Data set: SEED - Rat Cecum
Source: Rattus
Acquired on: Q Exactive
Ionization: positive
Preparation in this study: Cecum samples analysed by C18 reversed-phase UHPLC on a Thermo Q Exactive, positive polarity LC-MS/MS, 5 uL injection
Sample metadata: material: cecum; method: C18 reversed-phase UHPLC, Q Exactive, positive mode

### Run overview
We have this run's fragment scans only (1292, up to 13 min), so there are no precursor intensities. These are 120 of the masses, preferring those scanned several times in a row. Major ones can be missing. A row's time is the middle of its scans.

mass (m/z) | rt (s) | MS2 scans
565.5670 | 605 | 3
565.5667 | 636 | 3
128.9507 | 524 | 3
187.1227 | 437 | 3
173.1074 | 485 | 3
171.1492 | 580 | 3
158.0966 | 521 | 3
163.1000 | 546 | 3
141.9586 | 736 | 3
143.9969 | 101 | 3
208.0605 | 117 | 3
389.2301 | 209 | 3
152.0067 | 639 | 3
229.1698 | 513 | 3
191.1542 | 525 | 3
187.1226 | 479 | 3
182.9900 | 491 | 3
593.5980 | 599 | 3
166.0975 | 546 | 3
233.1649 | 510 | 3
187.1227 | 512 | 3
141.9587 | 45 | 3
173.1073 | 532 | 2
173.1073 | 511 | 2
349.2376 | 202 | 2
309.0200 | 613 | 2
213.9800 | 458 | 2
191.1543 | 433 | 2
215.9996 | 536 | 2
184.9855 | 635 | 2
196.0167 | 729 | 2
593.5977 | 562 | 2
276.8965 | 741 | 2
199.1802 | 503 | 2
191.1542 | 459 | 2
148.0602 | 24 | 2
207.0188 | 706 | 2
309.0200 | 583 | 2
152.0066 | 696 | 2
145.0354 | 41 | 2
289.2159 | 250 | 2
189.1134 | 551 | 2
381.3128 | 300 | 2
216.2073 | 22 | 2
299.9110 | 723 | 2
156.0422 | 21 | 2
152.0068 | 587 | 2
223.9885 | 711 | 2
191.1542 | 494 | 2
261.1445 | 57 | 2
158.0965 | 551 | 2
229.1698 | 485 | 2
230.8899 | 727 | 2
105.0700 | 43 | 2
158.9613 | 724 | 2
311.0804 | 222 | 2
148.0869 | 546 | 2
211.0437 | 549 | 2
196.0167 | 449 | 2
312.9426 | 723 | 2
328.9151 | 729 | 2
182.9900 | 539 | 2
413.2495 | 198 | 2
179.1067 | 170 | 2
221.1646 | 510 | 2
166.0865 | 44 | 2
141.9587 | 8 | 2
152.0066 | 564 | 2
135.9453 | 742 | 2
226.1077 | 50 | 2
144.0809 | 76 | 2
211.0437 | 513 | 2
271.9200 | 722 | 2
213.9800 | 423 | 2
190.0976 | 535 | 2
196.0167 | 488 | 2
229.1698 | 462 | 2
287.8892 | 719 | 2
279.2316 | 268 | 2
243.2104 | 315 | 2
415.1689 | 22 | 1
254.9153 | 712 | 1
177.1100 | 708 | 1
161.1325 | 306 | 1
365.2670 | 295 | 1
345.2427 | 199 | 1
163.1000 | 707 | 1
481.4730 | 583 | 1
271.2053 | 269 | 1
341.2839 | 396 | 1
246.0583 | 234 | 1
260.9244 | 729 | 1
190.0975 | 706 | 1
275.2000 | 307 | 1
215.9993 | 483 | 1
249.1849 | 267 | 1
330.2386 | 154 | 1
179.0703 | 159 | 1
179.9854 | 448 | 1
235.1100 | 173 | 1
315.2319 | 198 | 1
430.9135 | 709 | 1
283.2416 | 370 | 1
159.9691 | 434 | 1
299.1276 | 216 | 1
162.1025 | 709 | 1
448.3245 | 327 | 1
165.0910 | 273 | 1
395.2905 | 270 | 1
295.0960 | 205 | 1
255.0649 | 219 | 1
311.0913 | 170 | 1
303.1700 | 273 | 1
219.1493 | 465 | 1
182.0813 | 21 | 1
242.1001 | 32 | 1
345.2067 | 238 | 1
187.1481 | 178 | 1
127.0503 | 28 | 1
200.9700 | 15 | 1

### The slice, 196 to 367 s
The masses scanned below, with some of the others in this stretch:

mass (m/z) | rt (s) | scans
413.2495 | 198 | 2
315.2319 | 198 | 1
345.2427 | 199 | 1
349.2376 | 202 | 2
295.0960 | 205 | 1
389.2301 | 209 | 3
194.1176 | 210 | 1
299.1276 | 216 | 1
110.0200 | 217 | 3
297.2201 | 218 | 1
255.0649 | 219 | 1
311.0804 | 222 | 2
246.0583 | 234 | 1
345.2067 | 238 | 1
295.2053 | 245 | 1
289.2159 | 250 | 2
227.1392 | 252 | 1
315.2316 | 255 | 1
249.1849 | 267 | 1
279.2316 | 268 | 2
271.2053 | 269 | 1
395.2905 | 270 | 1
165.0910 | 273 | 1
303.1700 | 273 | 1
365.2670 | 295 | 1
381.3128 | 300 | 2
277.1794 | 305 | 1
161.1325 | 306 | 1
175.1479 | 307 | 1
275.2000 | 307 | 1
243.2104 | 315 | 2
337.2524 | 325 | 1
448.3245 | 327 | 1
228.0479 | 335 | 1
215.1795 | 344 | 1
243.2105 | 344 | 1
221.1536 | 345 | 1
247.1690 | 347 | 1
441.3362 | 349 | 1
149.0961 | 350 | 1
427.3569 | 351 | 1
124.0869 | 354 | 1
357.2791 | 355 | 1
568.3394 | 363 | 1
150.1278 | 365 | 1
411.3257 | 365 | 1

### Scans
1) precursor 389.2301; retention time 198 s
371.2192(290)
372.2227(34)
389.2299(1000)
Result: Tentatively Arbaprostil, CCCCCC(C)(O)C=CC1C(O)CC(=O)C1CC=CCCCC(=O)O (C21H34O5, [M+Na]+). Class: Fatty Acyls.
Chance of each structure for C21H34O5 [M+Na]+: 0.65 Arbaprostil, CCCCCC(C)(O)C=CC1C(O)CC(=O)C1CC=CCCCC(=O)O | 0.04 Prostaglandin E2 methyl ester, CCCCCC(O)C=CC1C(O)CC(=O)C1CC=CCCCC(=O)OC | 0.03 CCCCCC(O)C=CC1C(CCCCCCC(=O)O)=C(C=O)CC1O | 0.28 something else
Fragment ions: 371.2192 C21H32NaO4+ (H2O lost) | 389.2299 precursor

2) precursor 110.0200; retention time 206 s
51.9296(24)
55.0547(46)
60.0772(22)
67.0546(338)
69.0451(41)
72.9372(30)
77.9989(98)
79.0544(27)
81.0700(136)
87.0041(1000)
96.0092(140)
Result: Likely inorganic or metal-containing ion. A better scan would help confirm this.

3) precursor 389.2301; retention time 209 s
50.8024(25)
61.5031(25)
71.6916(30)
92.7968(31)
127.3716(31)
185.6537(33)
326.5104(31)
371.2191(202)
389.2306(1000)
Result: Composition C21H34NaO5+; not identified further. A better scan would help confirm this.

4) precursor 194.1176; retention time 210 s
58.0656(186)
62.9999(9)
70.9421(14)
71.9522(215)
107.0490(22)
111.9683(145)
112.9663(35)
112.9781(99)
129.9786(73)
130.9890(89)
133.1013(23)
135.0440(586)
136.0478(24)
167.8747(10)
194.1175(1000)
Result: Likely formula C11H16NO2 ([M]+, ion C11H16NO2+).
Chance of each structure for C11H16NO2 [M]+: 0.48 (4-carboxyphenyl)methyl-trimethylazanium, C[N+](C)(C)Cc1ccc(C(=O)O)cc1 | 0.03 (3-carboxyphenyl)methyl-trimethylazanium, C[N+](C)(C)Cc1cccc(C(=O)O)c1 | 0.49 something else
Fragment ions: 58.0656 C3H8N+ | 135.0440 C8H7O2+ (C3H9N lost) | 194.1175 precursor

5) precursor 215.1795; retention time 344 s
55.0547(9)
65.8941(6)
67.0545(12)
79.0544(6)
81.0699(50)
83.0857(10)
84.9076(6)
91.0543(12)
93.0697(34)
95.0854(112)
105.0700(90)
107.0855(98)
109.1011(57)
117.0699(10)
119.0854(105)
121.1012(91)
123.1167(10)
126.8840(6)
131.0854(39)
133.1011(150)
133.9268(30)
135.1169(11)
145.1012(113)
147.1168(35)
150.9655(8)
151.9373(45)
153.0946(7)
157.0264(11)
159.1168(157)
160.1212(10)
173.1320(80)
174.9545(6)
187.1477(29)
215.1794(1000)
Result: Composition C16H23+; not identified further.
Fragment ions: 55.0547 C4H7+ | 67.0545 C5H7+ | 81.0699 C6H9+ | 83.0857 C6H11+ | 91.0543 C7H7+ | 93.0697 C7H9+ | 95.0854 C7H11+ | 105.0700 C8H9+ | 107.0855 C8H11+ | 109.1011 C8H13+ | 117.0699 C9H9+ (C7H14 lost) | 119.0854 C9H11+ (C7H12 lost) | 121.1012 C9H13+ (C7H10 lost) | 123.1167 C9H15+ (C7H8 lost) | 131.0854 C10H11+ (C6H12 lost) | 133.1011 C10H13+ (C6H10 lost) | 135.1169 C10H15+ (C6H8 lost) | 145.1012 C11H13+ (C5H10 lost) | 147.1168 C11H15+ (C5H8 lost) | 159.1168 C12H15+ (C4H8 lost) | 173.1320 C13H17+ (C3H6 lost) | 187.1477 C14H19+ (C2H4 lost) | 215.1794 precursor

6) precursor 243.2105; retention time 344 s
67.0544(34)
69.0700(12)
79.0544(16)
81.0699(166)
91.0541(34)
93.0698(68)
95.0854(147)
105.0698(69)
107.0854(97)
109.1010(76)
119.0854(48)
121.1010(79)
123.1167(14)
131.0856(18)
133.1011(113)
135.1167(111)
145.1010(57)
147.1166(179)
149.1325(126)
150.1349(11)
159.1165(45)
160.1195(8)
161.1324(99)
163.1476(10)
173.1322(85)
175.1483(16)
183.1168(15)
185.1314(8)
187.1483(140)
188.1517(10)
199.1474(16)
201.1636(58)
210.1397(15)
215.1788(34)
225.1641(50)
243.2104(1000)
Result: Composition C18H27+; not identified further.
Fragment ions: 67.0544 C5H7+ | 69.0700 C5H9+ | 79.0544 C6H7+ | 81.0699 C6H9+ | 91.0541 C7H7+ | 93.0698 C7H9+ | 95.0854 C7H11+ | 105.0698 C8H9+ | 107.0854 C8H11+ | 109.1010 C8H13+ | 119.0854 C9H11+ | 121.1010 C9H13+ | 123.1167 C9H15+ | 131.0856 C10H11+ | 133.1011 C10H13+ | 135.1167 C10H15+ | 145.1010 C11H13+ (C7H14 lost) | 147.1166 C11H15+ (C7H12 lost) | 149.1325 C11H17+ (C7H10 lost) | 159.1165 C12H15+ (C6H12 lost) | 161.1324 C12H17+ (C6H10 lost) | 163.1476 C12H19+ (C6H8 lost) | 173.1322 C13H17+ (C5H10 lost) | 175.1483 C13H19+ (C5H8 lost) | 187.1483 C14H19+ (C4H8 lost) | 199.1474 C15H19+ (C3H8 lost) | 201.1636 C15H21+ (C3H6 lost) | 215.1788 C16H23+ (C2H4 lost) | 243.2104 precursor

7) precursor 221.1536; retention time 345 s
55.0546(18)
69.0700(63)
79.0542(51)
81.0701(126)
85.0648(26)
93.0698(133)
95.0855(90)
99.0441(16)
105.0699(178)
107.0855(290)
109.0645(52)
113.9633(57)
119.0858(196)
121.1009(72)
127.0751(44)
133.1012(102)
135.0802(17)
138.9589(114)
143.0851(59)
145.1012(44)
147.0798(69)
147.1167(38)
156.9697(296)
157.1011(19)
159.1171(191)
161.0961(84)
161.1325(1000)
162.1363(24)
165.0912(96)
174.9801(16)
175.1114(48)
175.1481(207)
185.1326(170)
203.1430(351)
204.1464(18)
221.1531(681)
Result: Composition C14H21O2+; not identified further.
Fragment ions: 69.0700 C5H9+ | 79.0542 C6H7+ | 81.0701 C6H9+ | 93.0698 C7H9+ | 95.0855 C7H11+ | 105.0699 C8H9+ | 107.0855 C8H11+ | 109.0645 C7H9O+ | 119.0858 C9H11+ | 121.1009 C9H13+ | 127.0751 C7H11O2+ (C7H10 lost) | 133.1012 C10H13+ (C4H8O2 lost) | 143.0851 C11H11+ | 145.1012 C11H13+ (C3H8O2 lost) | 147.0798 C10H11O+ (C4H10O lost) | 159.1171 C12H15+ (C2H6O2 lost) | 161.0961 C11H13O+ (C3H8O lost) | 161.1325 C12H17+ (C2H4O2 lost) | 165.0912 C10H13O2+ (C4H8 lost) | 175.1114 C12H15O+ (C2H6O lost) | 175.1481 C13H19+ (CH2O2 lost) | 185.1326 C14H17+ (2 H2O lost) | 203.1430 C14H19O+ (H2O lost) | 221.1531 precursor

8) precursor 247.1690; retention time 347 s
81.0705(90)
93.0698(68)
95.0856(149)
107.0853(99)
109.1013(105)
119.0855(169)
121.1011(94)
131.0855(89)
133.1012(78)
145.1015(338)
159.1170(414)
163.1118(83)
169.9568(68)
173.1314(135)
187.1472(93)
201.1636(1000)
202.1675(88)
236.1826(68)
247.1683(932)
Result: Composition C16H23O2+; not identified further.
Fragment ions: 81.0705 C6H9+ | 93.0698 C7H9+ | 95.0856 C7H11+ | 107.0853 C8H11+ | 109.1013 C8H13+ | 119.0855 C9H11+ | 121.1011 C9H13+ | 131.0855 C10H11+ | 133.1012 C10H13+ | 145.1015 C11H13+ | 159.1170 C12H15+ (C4H8O2 lost) | 163.1118 C11H15O+ (C5H8O lost) | 187.1472 C14H19+ (C2H4O2 lost) | 201.1636 C15H21+ (CH2O2 lost) | 247.1683 precursor

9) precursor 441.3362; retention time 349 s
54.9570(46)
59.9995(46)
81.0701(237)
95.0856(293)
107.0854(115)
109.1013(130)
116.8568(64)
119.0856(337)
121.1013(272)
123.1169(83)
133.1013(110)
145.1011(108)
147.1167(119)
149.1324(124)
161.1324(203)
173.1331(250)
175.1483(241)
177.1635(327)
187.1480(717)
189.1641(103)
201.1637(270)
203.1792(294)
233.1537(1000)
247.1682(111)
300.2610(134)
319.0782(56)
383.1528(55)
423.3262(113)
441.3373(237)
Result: Composition C29H45O3+; not identified further.
Fragment ions: 81.0701 C6H9+ | 95.0856 C7H11+ | 107.0854 C8H11+ | 109.1013 C8H13+ | 119.0856 C9H11+ | 121.1013 C9H13+ | 123.1169 C9H15+ | 133.1013 C10H13+ | 145.1011 C11H13+ | 147.1167 C11H15+ | 149.1324 C11H17+ | 161.1324 C12H17+ | 173.1331 C13H17+ | 175.1483 C13H19+ | 177.1635 C13H21+ | 187.1480 C14H19+ | 189.1641 C14H21+ | 201.1637 C15H21+ | 203.1792 C15H23+ | 233.1537 C15H21O2+ | 247.1682 C16H23O2+ | 423.3262 C29H43O2+ (H2O lost) | 441.3373 precursor

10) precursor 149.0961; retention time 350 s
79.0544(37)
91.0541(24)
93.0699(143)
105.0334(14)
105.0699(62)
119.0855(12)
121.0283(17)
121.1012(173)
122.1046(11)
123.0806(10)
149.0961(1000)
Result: Composition C10H13O+; not identified further.
Fragment ions: 79.0544 C6H7+ (C4H6O lost) | 91.0541 C7H7+ (C3H6O lost) | 93.0699 C7H9+ (C3H4O lost) | 105.0334 C7H5O+ (C3H8 lost) | 105.0699 C8H9+ (C2H4O lost) | 119.0855 C9H11+ (CH2O lost) | 121.1012 C9H13+ (CO lost) | 123.0806 C8H11O+ (C2H2 lost) | 149.0961 precursor

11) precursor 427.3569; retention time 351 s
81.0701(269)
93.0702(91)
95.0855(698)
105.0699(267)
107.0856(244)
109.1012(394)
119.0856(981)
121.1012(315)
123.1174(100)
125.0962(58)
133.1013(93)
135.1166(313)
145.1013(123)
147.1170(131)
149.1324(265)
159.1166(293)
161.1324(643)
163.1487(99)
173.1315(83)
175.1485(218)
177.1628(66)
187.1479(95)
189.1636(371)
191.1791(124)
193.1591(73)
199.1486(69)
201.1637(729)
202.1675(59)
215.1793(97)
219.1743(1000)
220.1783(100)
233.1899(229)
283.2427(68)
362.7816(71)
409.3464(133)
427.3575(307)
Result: Composition C29H47O2+; not identified further. Class: Prenol lipids.
Fragment ions: 81.0701 C6H9+ | 93.0702 C7H9+ | 95.0855 C7H11+ | 105.0699 C8H9+ | 107.0856 C8H11+ | 109.1012 C8H13+ | 119.0856 C9H11+ | 121.1012 C9H13+ | 123.1174 C9H15+ | 125.0962 C8H13O+ | 133.1013 C10H13+ | 135.1166 C10H15+ | 145.1013 C11H13+ | 147.1170 C11H15+ | 149.1324 C11H17+ | 159.1166 C12H15+ | 161.1324 C12H17+ | 163.1487 C12H19+ | 175.1485 C13H19+ | 177.1628 C13H21+ | 187.1479 C14H19+ | 189.1636 C14H21+ | 191.1791 C14H23+ | 193.1591 C13H21O+ | 199.1486 C15H19+ | 201.1637 C15H21+ | 215.1793 C16H23+ | 219.1743 C15H23O+ | 233.1899 C16H25O+ | 283.2427 C21H31+ | 409.3464 C29H45O+ (H2O lost) | 427.3575 precursor

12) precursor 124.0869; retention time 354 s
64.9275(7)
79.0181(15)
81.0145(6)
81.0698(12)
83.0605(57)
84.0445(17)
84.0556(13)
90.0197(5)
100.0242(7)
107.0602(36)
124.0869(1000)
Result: Composition C6H10N3+; not identified further. Class: Diazines.
Fragment ions: 83.0605 C4H7N2+ (C2H3N lost) | 84.0556 C3H6N3+ (C3H4 lost) | 107.0602 C6H7N2+ (NH3 lost) | 124.0869 precursor

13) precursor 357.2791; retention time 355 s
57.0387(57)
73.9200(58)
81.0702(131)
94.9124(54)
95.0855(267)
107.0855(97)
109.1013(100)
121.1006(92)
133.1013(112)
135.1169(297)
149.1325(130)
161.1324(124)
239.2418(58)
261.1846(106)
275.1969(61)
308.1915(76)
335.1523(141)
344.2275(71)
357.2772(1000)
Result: Composition C24H37O2+; not identified further.
Fragment ions: 81.0702 C6H9+ | 95.0855 C7H11+ | 107.0855 C8H11+ | 109.1013 C8H13+ | 121.1006 C9H13+ | 133.1013 C10H13+ | 135.1169 C10H15+ | 149.1325 C11H17+ | 161.1324 C12H17+ | 261.1846 C17H25O2+ (C7H12 lost) | 357.2772 precursor

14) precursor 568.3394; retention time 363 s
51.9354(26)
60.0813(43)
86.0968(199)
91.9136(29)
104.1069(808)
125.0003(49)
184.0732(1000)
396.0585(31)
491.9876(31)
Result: lysophosphatidylcholine; LPC 22:6; C30H50NO7P; [M+H]+.
Fragment ions: 60.0813 C3H10N+ | 86.0968 C5H12N+ | 104.1069 C5H14NO+ | 125.0003 C2H6O4P+ | 184.0732 C5H15NO4P+

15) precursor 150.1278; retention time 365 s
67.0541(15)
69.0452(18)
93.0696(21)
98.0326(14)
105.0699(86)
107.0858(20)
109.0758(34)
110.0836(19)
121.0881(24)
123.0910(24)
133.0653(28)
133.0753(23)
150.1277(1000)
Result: Composition C10H16N+; not identified further.
Fragment ions: 67.0541 C5H7+ (C5H9N lost) | 93.0696 C7H9+ (C3H7N lost) | 105.0699 C8H9+ (C2H7N lost) | 107.0858 C8H11+ (C2H5N lost) | 121.0881 C8H11N+• | 150.1277 precursor

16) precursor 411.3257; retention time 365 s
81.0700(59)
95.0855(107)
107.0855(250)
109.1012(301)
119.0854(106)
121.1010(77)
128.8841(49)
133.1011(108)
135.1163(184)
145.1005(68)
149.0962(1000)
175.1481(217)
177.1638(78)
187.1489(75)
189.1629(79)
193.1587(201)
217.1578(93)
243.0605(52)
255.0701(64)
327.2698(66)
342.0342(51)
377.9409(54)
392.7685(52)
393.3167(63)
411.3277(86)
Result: Composition C28H43O2+; not identified further.
Fragment ions: 81.0700 C6H9+ | 95.0855 C7H11+ | 107.0855 C8H11+ | 109.1012 C8H13+ | 119.0854 C9H11+ | 121.1010 C9H13+ | 133.1011 C10H13+ | 135.1163 C10H15+ | 145.1005 C11H13+ | 149.0962 C10H13O+ | 175.1481 C13H19+ | 177.1638 C13H21+ | 187.1489 C14H19+ | 189.1629 C14H21+ | 193.1587 C13H21O+ | 217.1578 C15H21O+ | 327.2698 C23H35O+ (C5H8O lost) | 393.3167 C28H41O+ (H2O lost) | 411.3277 precursor

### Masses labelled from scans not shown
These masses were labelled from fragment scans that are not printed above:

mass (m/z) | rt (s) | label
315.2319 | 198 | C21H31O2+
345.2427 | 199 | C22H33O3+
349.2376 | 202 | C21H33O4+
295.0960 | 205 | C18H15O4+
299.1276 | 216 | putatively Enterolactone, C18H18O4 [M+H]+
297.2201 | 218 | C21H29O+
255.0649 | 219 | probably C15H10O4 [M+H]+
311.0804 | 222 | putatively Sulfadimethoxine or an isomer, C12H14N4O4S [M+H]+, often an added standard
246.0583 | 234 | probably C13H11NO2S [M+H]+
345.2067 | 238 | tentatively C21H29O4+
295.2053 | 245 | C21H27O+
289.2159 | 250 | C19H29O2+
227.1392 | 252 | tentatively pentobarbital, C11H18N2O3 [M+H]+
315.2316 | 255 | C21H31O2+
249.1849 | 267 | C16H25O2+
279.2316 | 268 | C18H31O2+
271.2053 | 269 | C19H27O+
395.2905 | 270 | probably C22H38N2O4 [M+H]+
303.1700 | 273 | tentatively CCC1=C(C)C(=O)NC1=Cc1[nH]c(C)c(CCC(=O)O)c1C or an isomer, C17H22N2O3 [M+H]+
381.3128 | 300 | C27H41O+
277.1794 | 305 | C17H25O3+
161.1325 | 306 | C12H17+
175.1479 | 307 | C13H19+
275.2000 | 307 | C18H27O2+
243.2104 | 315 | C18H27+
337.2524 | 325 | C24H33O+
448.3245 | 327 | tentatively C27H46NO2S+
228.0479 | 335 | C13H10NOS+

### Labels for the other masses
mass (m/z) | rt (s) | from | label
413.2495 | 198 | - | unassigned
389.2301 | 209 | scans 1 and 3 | tentatively Arbaprostil, C21H34O5 [M+Na]+
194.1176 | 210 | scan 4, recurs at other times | probably C11H16NO2 [M]+ (perhaps background, or a peak's tail)
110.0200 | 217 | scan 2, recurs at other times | probably an inorganic or metal-containing ion (perhaps background, or a peak's tail)
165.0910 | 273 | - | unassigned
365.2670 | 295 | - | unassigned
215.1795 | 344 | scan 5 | C16H23+
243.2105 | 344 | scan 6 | C18H27+
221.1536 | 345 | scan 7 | C14H21O2+
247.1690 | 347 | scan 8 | C16H23O2+
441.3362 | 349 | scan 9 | C29H45O3+
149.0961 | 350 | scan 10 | C10H13O+
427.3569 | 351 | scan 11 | C29H47O2+
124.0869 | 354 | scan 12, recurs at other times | C6H10N3+ (perhaps background, or a peak's tail)
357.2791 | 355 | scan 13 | C24H37O2+
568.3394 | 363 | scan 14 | LPC 22:6, C30H50NO7P [M+H]+
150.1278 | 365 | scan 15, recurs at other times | C10H16N+ (perhaps background, or a peak's tail)
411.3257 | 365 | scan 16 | C28H43O2+